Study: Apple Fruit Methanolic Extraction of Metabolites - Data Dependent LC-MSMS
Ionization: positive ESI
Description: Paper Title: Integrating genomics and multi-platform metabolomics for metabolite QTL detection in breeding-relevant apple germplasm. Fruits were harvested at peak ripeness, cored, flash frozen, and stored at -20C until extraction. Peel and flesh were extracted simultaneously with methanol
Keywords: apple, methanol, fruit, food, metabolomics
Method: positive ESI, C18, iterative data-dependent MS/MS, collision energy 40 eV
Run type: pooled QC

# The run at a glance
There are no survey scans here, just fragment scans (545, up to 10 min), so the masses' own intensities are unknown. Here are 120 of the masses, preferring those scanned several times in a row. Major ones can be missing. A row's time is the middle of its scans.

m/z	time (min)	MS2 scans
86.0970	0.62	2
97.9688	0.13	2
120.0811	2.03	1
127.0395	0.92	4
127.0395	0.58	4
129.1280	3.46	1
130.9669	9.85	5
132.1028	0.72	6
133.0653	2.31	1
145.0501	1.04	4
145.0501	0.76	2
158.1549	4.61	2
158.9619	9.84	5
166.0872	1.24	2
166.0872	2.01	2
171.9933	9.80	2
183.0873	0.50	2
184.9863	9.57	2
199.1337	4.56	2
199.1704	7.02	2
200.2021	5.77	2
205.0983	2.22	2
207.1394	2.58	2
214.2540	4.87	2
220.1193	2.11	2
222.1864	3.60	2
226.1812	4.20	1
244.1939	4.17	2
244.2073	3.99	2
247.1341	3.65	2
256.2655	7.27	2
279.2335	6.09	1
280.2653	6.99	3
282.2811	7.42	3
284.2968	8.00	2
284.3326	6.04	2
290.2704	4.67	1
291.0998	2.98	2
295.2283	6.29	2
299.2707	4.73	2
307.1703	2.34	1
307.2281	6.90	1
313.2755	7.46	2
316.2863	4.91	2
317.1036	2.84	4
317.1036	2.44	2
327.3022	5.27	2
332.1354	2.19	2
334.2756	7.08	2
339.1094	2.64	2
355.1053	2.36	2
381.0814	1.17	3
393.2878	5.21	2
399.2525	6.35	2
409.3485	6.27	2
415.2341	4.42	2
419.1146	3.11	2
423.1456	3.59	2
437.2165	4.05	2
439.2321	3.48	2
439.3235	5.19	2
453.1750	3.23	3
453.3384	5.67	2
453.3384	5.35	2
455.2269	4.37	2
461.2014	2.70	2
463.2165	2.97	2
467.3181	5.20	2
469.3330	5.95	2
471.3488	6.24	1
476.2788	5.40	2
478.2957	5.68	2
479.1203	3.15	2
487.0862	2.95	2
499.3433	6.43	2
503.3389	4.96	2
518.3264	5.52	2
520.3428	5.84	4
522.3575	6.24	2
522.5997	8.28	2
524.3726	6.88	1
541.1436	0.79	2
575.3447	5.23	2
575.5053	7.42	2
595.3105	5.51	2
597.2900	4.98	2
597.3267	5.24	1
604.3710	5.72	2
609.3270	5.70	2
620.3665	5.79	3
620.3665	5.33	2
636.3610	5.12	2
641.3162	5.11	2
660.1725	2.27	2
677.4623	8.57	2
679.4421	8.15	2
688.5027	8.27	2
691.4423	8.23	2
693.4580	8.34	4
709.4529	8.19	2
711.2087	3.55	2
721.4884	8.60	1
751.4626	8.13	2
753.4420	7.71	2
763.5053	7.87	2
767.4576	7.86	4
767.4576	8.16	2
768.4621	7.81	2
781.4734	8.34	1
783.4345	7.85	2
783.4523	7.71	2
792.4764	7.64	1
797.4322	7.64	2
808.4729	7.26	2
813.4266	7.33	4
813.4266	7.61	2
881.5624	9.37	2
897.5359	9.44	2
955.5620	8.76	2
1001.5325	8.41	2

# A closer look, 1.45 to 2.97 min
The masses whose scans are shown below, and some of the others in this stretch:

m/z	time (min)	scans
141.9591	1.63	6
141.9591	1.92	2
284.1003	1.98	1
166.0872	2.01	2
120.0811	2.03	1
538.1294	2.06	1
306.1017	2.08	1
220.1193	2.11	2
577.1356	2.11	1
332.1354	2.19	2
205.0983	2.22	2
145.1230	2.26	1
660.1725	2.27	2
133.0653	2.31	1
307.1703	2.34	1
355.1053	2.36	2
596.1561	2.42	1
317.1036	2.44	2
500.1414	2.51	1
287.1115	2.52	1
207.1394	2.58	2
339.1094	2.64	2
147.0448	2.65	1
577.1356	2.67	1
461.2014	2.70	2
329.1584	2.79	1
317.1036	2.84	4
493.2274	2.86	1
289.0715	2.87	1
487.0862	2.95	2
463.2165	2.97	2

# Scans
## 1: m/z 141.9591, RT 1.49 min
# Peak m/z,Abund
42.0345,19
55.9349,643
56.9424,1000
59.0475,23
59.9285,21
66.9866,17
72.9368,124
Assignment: Likely inorganic or metal-containing ion.

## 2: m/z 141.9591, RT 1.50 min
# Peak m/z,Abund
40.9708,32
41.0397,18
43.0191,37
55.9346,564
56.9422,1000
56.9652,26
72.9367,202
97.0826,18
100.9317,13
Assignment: Likely inorganic or metal-containing ion.

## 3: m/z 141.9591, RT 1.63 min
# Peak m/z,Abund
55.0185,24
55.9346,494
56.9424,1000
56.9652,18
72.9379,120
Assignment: Likely inorganic or metal-containing ion.

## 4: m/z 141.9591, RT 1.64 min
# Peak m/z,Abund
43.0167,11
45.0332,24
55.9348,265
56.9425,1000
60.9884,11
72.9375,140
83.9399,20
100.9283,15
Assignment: Likely inorganic or metal-containing ion.

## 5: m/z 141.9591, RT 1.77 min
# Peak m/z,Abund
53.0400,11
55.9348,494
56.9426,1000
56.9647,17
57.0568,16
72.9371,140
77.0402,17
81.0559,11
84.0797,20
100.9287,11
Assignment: Likely inorganic or metal-containing ion.

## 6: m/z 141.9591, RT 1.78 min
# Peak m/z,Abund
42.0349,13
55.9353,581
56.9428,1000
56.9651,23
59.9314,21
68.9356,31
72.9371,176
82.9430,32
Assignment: Likely inorganic or metal-containing ion.

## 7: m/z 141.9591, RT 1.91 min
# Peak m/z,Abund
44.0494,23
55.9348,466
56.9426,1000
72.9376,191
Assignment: Likely inorganic or metal-containing ion.

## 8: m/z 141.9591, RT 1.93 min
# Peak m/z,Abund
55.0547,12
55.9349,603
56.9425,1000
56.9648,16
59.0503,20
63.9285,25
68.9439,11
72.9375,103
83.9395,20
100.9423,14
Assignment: Likely inorganic or metal-containing ion.

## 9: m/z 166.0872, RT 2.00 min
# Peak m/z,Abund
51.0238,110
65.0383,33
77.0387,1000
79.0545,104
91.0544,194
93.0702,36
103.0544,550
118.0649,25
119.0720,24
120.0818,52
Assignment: Level 2: Phenylalanine | C9H11NO2 | [M+H]+ | NC(Cc1ccccc1)C(=O)O. Compound class: Carboxylic acids and derivatives.
Assigned peaks: 120.0818: C8H10N+ phenylalanine immonium; 118.0649: C8H8N+ loss of CH4O2; 103.0544: C8H7+ loss of CH5NO2; 93.0702: C7H9+ loss of C2H3NO2; 91.0544: C7H7+ benzyl/tropylium; 79.0545: C6H7+ loss of C3H5NO2; 77.0387: C6H5+ phenyl; 65.0383: C5H5+ loss of C4H7NO2; 51.0238: C4H3+ loss of C5H9NO2

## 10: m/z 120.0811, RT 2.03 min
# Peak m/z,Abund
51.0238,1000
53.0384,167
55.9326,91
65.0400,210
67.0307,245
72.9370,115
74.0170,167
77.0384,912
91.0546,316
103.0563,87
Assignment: Ion formula C8H10N+; adduct and structure open. This scan alone may not settle the call.
Assigned peaks: 91.0546: C7H7+ loss of CH3N; 77.0384: C6H5+ loss of C2H5N; 53.0384: C4H5+ loss of C4H5N; 51.0238: C4H3+ loss of C4H7N

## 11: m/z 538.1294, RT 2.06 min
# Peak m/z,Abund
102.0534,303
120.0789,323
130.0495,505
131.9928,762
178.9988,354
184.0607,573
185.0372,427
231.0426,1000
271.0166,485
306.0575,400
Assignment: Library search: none. Formula: undetermined. Fragments with one fitting formula: 130.0495 C5H8NO3+.

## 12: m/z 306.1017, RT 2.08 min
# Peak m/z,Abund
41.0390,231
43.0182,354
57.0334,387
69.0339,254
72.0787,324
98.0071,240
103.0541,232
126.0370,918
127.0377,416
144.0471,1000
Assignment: Likely formula C12H19NO6S ([M+H]+, ion C12H20NO6S+). This scan alone may not settle the call.
Assigned peaks: 144.0471: C6H10NOS+ loss of C6H10O5; 126.0370: C6H8NS+ loss of C6H12O6; 103.0541: C8H7+; 69.0339: C4H5O+; 57.0334: C3H5O+; 43.0182: C2H3O+; 41.0390: C3H5+
Ranked candidates for C12H19NO6S [M+H]+: Cc1ncsc1CCOC1OC(CO)C(O)C(O)C1O (in silico): 17%; Cc1csc(CCOC2OC(CO)C(O)C(O)C2O)n1: 3%; none of these: 80%

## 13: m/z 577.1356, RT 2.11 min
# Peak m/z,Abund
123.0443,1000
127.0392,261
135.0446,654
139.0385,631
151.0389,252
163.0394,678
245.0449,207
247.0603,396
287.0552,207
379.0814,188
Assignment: Likely formula C30H24O12 ([M+H]+, ion C30H25O12+).
Assigned peaks: 379.0814: C21H15O7+ loss of C9H10O5; 287.0552: C15H11O6+; 247.0603: C13H11O5+; 245.0449: C13H9O5+; 163.0394: C9H7O3+; 151.0389: C8H7O3+; 139.0385: C7H7O3+; 135.0446: C8H7O2+; 127.0392: C6H7O3+; 123.0443: C7H7O2+

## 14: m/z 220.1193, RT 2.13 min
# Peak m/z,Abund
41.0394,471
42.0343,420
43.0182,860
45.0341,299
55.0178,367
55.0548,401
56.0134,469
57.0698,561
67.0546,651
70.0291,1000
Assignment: Neutral formula C9H17NO5 ([M+H]+); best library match pantothenic acid, SMILES C(C)(C)(CO)C(O)C(=O)NCCC(=O)O. Belongs to Organic oxygen compounds > Organooxygen compounds.
Assigned peaks: 70.0291: C3H4NO+ loss of C6H14O4; 67.0546: C5H7+ loss of C4H11NO5; 57.0698: C4H9+ loss of C5H9NO5; 56.0134: C2H2NO+ loss of C7H16O4; 55.0548: C4H7+ loss of C5H11NO5; 55.0178: C3H3O+ loss of C6H15NO4; 45.0341: C2H5O+ loss of C7H13NO4; 43.0182: C2H3O+ loss of C7H15NO4; 42.0343: C2H4N+ loss of C7H14O5; 41.0394: C3H5+ loss of C6H13NO5

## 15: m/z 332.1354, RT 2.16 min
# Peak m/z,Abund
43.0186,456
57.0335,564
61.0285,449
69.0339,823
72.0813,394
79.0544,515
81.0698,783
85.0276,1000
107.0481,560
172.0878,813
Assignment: Tentative composition C14H22NO8+.
Assigned peaks: 172.0878: C12H12O+•; 85.0276: C4H5O2+; 81.0698: C6H9+; 79.0544: C6H7+; 69.0339: C4H5O+; 61.0285: C2H5O2+; 57.0335: C3H5O+; 43.0186: C2H3O+

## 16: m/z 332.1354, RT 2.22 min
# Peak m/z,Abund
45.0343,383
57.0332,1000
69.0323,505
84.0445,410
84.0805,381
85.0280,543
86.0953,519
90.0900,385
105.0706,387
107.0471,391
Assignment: Tentative composition C14H22NO8+.
Assigned peaks: 105.0706: C8H9+; 85.0280: C4H5O2+; 57.0332: C3H5O+; 45.0343: C2H5O+

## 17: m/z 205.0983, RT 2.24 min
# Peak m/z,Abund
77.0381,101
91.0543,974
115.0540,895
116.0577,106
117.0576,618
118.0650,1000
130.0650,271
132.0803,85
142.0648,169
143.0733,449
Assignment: Putatively Tryptophan (C11H12N2O2, [M+H]+): NC(Cc1c[nH]c2ccccc12)C(=O)O No standard was run, so an isomer is possible. Belongs to Organoheterocyclic compounds > Indoles and derivatives.
Assigned peaks: 143.0733: C10H9N+•; 142.0648: C10H8N+ loss of CH5NO2; 132.0803: C9H10N+ loss of C2H3NO2; 130.0650: C9H8N+ indolylmethyl (quinolinium); 118.0650: C8H8N+ loss of C3H5NO2; 117.0576: C8H7N+•; 115.0540: C9H7+ loss of C2H6N2O2; 91.0543: C7H7+ loss of C4H6N2O2; 77.0381: C6H5+ phenyl

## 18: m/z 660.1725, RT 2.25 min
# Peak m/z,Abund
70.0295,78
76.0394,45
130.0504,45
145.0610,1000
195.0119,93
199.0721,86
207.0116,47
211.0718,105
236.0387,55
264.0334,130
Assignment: Likely formula C26H33N3O15S ([M+H]+, ion C26H34N3O15S+). Class: Carboxylic acids and derivatives.
Assigned peaks: 264.0334: C12H10NO4S+; 236.0387: C11H10NO3S+; 211.0718: C9H11N2O4+; 207.0116: C10H7O3S+; 199.0721: C8H11N2O4+; 195.0119: C9H7O3S+; 145.0610: C5H9N2O3+; 130.0504: C5H8NO3+; 76.0394: C2H6NO2+; 70.0295: C3H4NO+

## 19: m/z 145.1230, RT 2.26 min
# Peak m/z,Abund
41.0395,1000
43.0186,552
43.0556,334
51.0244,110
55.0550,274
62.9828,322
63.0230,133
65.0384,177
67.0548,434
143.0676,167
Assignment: Likely formula C8H16O2 ([M+H]+, ion C8H17O2+).
Assigned peaks: 67.0548: C5H7+; 65.0384: C5H5+; 55.0550: C4H7+ loss of C4H10O2; 43.0186: C2H3O+ loss of C6H14O; 41.0395: C3H5+ loss of C5H12O2
Ranked candidates for C8H16O2 [M+H]+: Valproic acid, CCCC(CCC)C(=O)O: 13%; none of these: 87%

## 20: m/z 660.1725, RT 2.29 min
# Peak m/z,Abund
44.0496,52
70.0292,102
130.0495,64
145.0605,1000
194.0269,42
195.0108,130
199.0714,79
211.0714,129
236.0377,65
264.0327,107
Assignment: Ion formula C26H34N3O15S+; adduct and structure open. Class: Carboxylic acids and derivatives.
Assigned peaks: 264.0327: C12H10NO4S+; 236.0377: C11H10NO3S+; 211.0714: C9H11N2O4+; 199.0714: C8H11N2O4+; 195.0108: C9H7O3S+; 194.0269: C9H8NO2S+; 145.0605: C5H9N2O3+; 130.0495: C5H8NO3+; 70.0292: C3H4NO+; 44.0496: C2H6N+

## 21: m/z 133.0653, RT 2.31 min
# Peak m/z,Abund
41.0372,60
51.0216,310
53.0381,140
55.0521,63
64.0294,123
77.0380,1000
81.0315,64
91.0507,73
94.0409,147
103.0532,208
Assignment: Likely formula C9H8O ([M+H]+, ion C9H9O+).
Assigned peaks: 94.0409: C6H6O+•; 77.0380: C6H5+ loss of C3H4O; 53.0381: C4H5+ loss of C5H4O
Ranked candidates for C9H8O [M+H]+: 2H-1-Benzopyran, C1=Cc2ccccc2OC1: 10%; Acrylophenone, C=CC(=O)c1ccccc1: 8%; none of these: 82%

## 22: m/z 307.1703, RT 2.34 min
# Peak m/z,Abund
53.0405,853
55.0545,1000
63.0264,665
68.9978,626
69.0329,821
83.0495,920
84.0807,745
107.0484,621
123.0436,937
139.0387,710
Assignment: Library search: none. Ranked ion formulas (unconfirmed): C13H27N2O4S+ 0.31. Fragments with one fitting formula: 84.0807 C5H10N+, 83.0495 C5H7O+, 55.0545 C4H7+. Possible markers: 84.0807 (lysine or pipecolate immonium).

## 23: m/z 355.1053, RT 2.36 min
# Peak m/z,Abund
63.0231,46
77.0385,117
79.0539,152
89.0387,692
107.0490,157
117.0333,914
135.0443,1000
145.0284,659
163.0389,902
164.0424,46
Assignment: Putatively Chlorogenic Acid (C16H18O9, [M+H]+): O(C(=O)C=Cc1ccc(O)c(O)c1)C1CC(O)(C(=O)O)CC(O)C1O The spectrum does not separate it from Cryptochlorogenic acid (O=C(C=Cc1ccc(O)c(O)c1)OC1C(O)CC(O)(C(=O)O)CC1O). Belongs to Organic oxygen compounds > Organooxygen compounds.
Assigned peaks: 163.0389: C9H7O3+ loss of C7H12O6; 145.0284: C9H5O2+; 135.0443: C8H7O2+; 117.0333: C8H5O+; 107.0490: C7H7O+; 89.0387: C7H5+; 79.0539: C6H7+; 77.0385: C6H5+; 63.0231: C5H3+

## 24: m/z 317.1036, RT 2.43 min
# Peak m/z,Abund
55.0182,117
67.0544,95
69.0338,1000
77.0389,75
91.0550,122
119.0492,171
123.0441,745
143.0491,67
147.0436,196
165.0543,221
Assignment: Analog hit: epicatechin | Oc1cc(O)c2c(c1)OC(c1ccc(O)c(O)c1)C(O)C2 | [M+H]+ | delta +26.0157 | +C2H2. Ion C17H17O6+, neutral C17H16O6. The scaffold is a hypothesis.
Assigned peaks: 165.0543: C9H9O3+ loss of C8H8O3; 147.0436: C9H7O2+ loss of C8H10O4; 143.0491: C10H7O+ loss of C7H10O5; 123.0441: C7H7O2+ loss of C10H10O4; 119.0492: C8H7O+ loss of C9H10O5; 91.0550: C7H7+; 77.0389: C6H5+; 69.0338: C4H5O+; 67.0544: C5H7+; 55.0182: C3H3O+

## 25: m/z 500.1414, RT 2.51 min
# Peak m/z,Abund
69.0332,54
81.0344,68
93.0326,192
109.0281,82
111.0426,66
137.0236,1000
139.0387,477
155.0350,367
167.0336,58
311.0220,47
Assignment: Likely formula C21H22O13 ([M+NH4]+, ion C21H26NO13+).
Assigned peaks: 167.0336: C8H7O4+; 155.0350: C7H7O4+; 139.0387: C7H7O3+; 137.0236: C7H5O3+; 109.0281: C6H5O2+; 93.0326: C6H5O+; 81.0344: C5H5O+; 69.0332: C4H5O+
Ranked candidates for C21H22O13 [M+NH4]+: O=C(O)Cc1c(O)cc(OC2OC(CO)C(O)C(O)C2O)cc1OC(=O)c1ccc(O)c(O)c1: 15%; none of these: 85%

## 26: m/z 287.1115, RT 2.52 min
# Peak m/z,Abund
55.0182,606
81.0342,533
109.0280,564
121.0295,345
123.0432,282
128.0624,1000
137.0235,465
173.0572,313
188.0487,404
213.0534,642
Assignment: Tentative composition C11H20NaO7+. This scan alone may not settle the call.
Assigned peaks: 137.0235: C7H5O3+; 128.0624: C10H8+•; 123.0432: C7H7O2+; 121.0295: C7H5O2+; 109.0280: C6H5O2+; 81.0342: C5H5O+; 55.0182: C3H3O+

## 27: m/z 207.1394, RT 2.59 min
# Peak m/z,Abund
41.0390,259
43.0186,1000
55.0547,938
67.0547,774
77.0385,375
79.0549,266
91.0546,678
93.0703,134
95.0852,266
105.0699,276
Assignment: Likely formula C13H18O2 ([M+H]+, ion C13H19O2+).
Assigned peaks: 105.0699: C8H9+ loss of C5H10O2; 95.0852: C7H11+ loss of C6H8O2; 93.0703: C7H9+ loss of C6H10O2; 91.0546: C7H7+ loss of C6H12O2; 79.0549: C6H7+ loss of C7H12O2; 77.0385: C6H5+ loss of C7H14O2; 67.0547: C5H7+ loss of C8H12O2; 55.0547: C4H7+ loss of C9H12O2; 43.0186: C2H3O+ loss of C11H16O; 41.0390: C3H5+ loss of C10H14O2

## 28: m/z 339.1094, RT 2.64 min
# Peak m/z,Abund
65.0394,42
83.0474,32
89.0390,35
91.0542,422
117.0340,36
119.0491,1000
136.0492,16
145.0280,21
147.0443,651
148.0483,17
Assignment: Tentatively 4-P-Coumaroylquinic acid, O=C(C=Cc1ccc(O)cc1)OC1C(O)CC(O)(C(=O)O)CC1O or a related isomer (C16H18O8, [M+H]+).
Assigned peaks: 147.0443: C9H7O2+ loss of C7H12O6; 119.0491: C8H7O+; 91.0542: C7H7+; 65.0394: C5H5+

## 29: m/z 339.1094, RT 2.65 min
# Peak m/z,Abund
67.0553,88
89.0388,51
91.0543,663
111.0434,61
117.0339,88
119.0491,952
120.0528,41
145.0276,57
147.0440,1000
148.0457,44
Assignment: Likely formula C16H18O8 ([M+H]+, ion C16H19O8+).
Assigned peaks: 147.0440: C9H7O2+ loss of C7H12O6; 145.0276: C9H5O2+ loss of C7H14O6; 119.0491: C8H7O+; 117.0339: C8H5O+; 111.0434: C6H7O2+; 91.0543: C7H7+; 89.0388: C7H5+; 67.0553: C5H7+
Ranked candidates for C16H18O8 [M+H]+: O=C(C=Cc1ccc(O)cc1)OC1CC(O)(C(=O)O)CC(O)C1O: 22%; 4-P-Coumaroylquinic acid, O=C(C=Cc1ccc(O)cc1)OC1C(O)CC(O)(C(=O)O)CC1O: 9%; O=C(C=Cc1ccc(O)cc1)OC1(C(=O)O)CC(O)C(O)C(O)C1: 4%; O=C(C=Cc1ccc(O)cc1)OC(=O)C1(O)CC(O)C(O)C(O)C1: 4%; none of these: 61%

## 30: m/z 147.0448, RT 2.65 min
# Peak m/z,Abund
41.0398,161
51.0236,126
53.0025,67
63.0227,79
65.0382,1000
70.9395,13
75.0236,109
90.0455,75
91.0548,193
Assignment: Ion formula C9H7O2+; adduct and structure open. May be an in-source fragment.
Assigned peaks: 91.0548: C7H7+ loss of C2O2; 65.0382: C5H5+ loss of C4H2O2; 63.0227: C5H3+ loss of C4H4O2; 53.0025: C3HO+ loss of C6H6O; 51.0236: C4H3+ loss of C5H4O2

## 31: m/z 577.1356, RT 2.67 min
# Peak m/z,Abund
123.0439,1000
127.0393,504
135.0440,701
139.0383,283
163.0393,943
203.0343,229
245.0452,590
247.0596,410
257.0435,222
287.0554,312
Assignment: Likely formula C30H24O12 ([M+H]+, ion C30H25O12+).
Assigned peaks: 287.0554: C15H11O6+; 257.0435: C14H9O5+; 247.0596: C13H11O5+; 245.0452: C13H9O5+; 203.0343: C11H7O4+; 163.0393: C9H7O3+; 139.0383: C7H7O3+; 135.0440: C8H7O2+; 127.0393: C6H7O3+; 123.0439: C7H7O2+

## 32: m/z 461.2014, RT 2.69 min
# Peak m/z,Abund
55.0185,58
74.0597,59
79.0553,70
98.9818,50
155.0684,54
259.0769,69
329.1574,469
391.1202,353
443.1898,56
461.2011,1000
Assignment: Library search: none. Formula: undetermined. Losses from the precursor: H2O to 443.1898, C5H8O4 to 329.1574. Fragments with one fitting formula: 74.0597 C3H8NO+, 55.0185 C3H3O+.

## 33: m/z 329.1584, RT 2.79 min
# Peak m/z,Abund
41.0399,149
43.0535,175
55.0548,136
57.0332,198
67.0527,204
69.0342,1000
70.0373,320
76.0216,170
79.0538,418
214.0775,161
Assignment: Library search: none. Formula: undetermined. Fragments with one fitting formula: 79.0538 C6H7+, 69.0342 C4H5O+, 57.0332 C3H5O+, 55.0548 C4H7+, 43.0535 C3H7+.

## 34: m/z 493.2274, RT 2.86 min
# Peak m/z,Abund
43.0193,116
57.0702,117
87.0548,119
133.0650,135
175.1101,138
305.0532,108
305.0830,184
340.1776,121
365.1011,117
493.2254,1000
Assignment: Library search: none. Formula: undetermined. Fragments with one fitting formula: 87.0548 C3H7N2O+, 57.0702 C4H9+.

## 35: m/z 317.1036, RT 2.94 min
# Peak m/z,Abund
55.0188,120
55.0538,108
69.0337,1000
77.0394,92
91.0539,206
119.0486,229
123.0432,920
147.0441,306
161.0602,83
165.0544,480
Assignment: Likely formula C17H16O6 ([M+H]+, ion C17H17O6+).
Assigned peaks: 165.0544: C9H9O3+ loss of C8H8O3; 161.0602: C10H9O2+ loss of C7H8O4; 147.0441: C9H7O2+ loss of C8H10O4; 123.0432: C7H7O2+ loss of C10H10O4; 119.0486: C8H7O+ loss of C9H10O5; 91.0539: C7H7+; 77.0394: C6H5+; 69.0337: C4H5O+; 55.0538: C4H7+; 55.0188: C3H3O+

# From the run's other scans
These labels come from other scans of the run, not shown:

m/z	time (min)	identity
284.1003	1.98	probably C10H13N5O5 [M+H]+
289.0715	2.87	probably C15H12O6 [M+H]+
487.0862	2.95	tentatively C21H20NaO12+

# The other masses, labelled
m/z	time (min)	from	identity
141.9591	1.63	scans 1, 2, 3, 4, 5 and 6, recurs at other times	probably an inorganic or metal-containing ion (perhaps background, or a peak's tail)
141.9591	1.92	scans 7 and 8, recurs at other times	probably an inorganic or metal-containing ion (perhaps background, or a peak's tail)
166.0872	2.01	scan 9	putatively Phenylalanine, C9H11NO2 [M+H]+
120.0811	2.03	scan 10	probably C8H10N+
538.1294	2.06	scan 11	no label
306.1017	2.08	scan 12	probably C12H19NO6S [M+H]+
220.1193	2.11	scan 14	putatively pantothenic acid, C9H17NO5 [M+H]+
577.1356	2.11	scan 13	probably C30H24O12 [M+H]+
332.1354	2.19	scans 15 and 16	tentatively C14H22NO8+
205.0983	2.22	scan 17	putatively Tryptophan, C11H12N2O2 [M+H]+
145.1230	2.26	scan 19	probably C8H16O2 [M+H]+
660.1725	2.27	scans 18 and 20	probably C26H33N3O15S [M+H]+
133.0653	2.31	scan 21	probably C9H8O [M+H]+
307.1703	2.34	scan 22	no label
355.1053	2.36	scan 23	putatively Chlorogenic Acid or an isomer, C16H18O9 [M+H]+
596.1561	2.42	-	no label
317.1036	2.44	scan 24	probably C17H16O6 [M+H]+
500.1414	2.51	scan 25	probably C21H22O13 [M+NH4]+
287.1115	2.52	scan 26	tentatively C11H20NaO7+
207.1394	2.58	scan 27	probably C13H18O2 [M+H]+
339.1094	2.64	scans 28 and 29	tentatively 4-P-Coumaroylquinic acid or an isomer, C16H18O8 [M+H]+
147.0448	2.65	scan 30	C9H7O2+
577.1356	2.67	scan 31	probably C30H24O12 [M+H]+
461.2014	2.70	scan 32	no label
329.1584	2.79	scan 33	no label
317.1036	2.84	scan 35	probably C17H16O6 [M+H]+
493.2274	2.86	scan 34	no label
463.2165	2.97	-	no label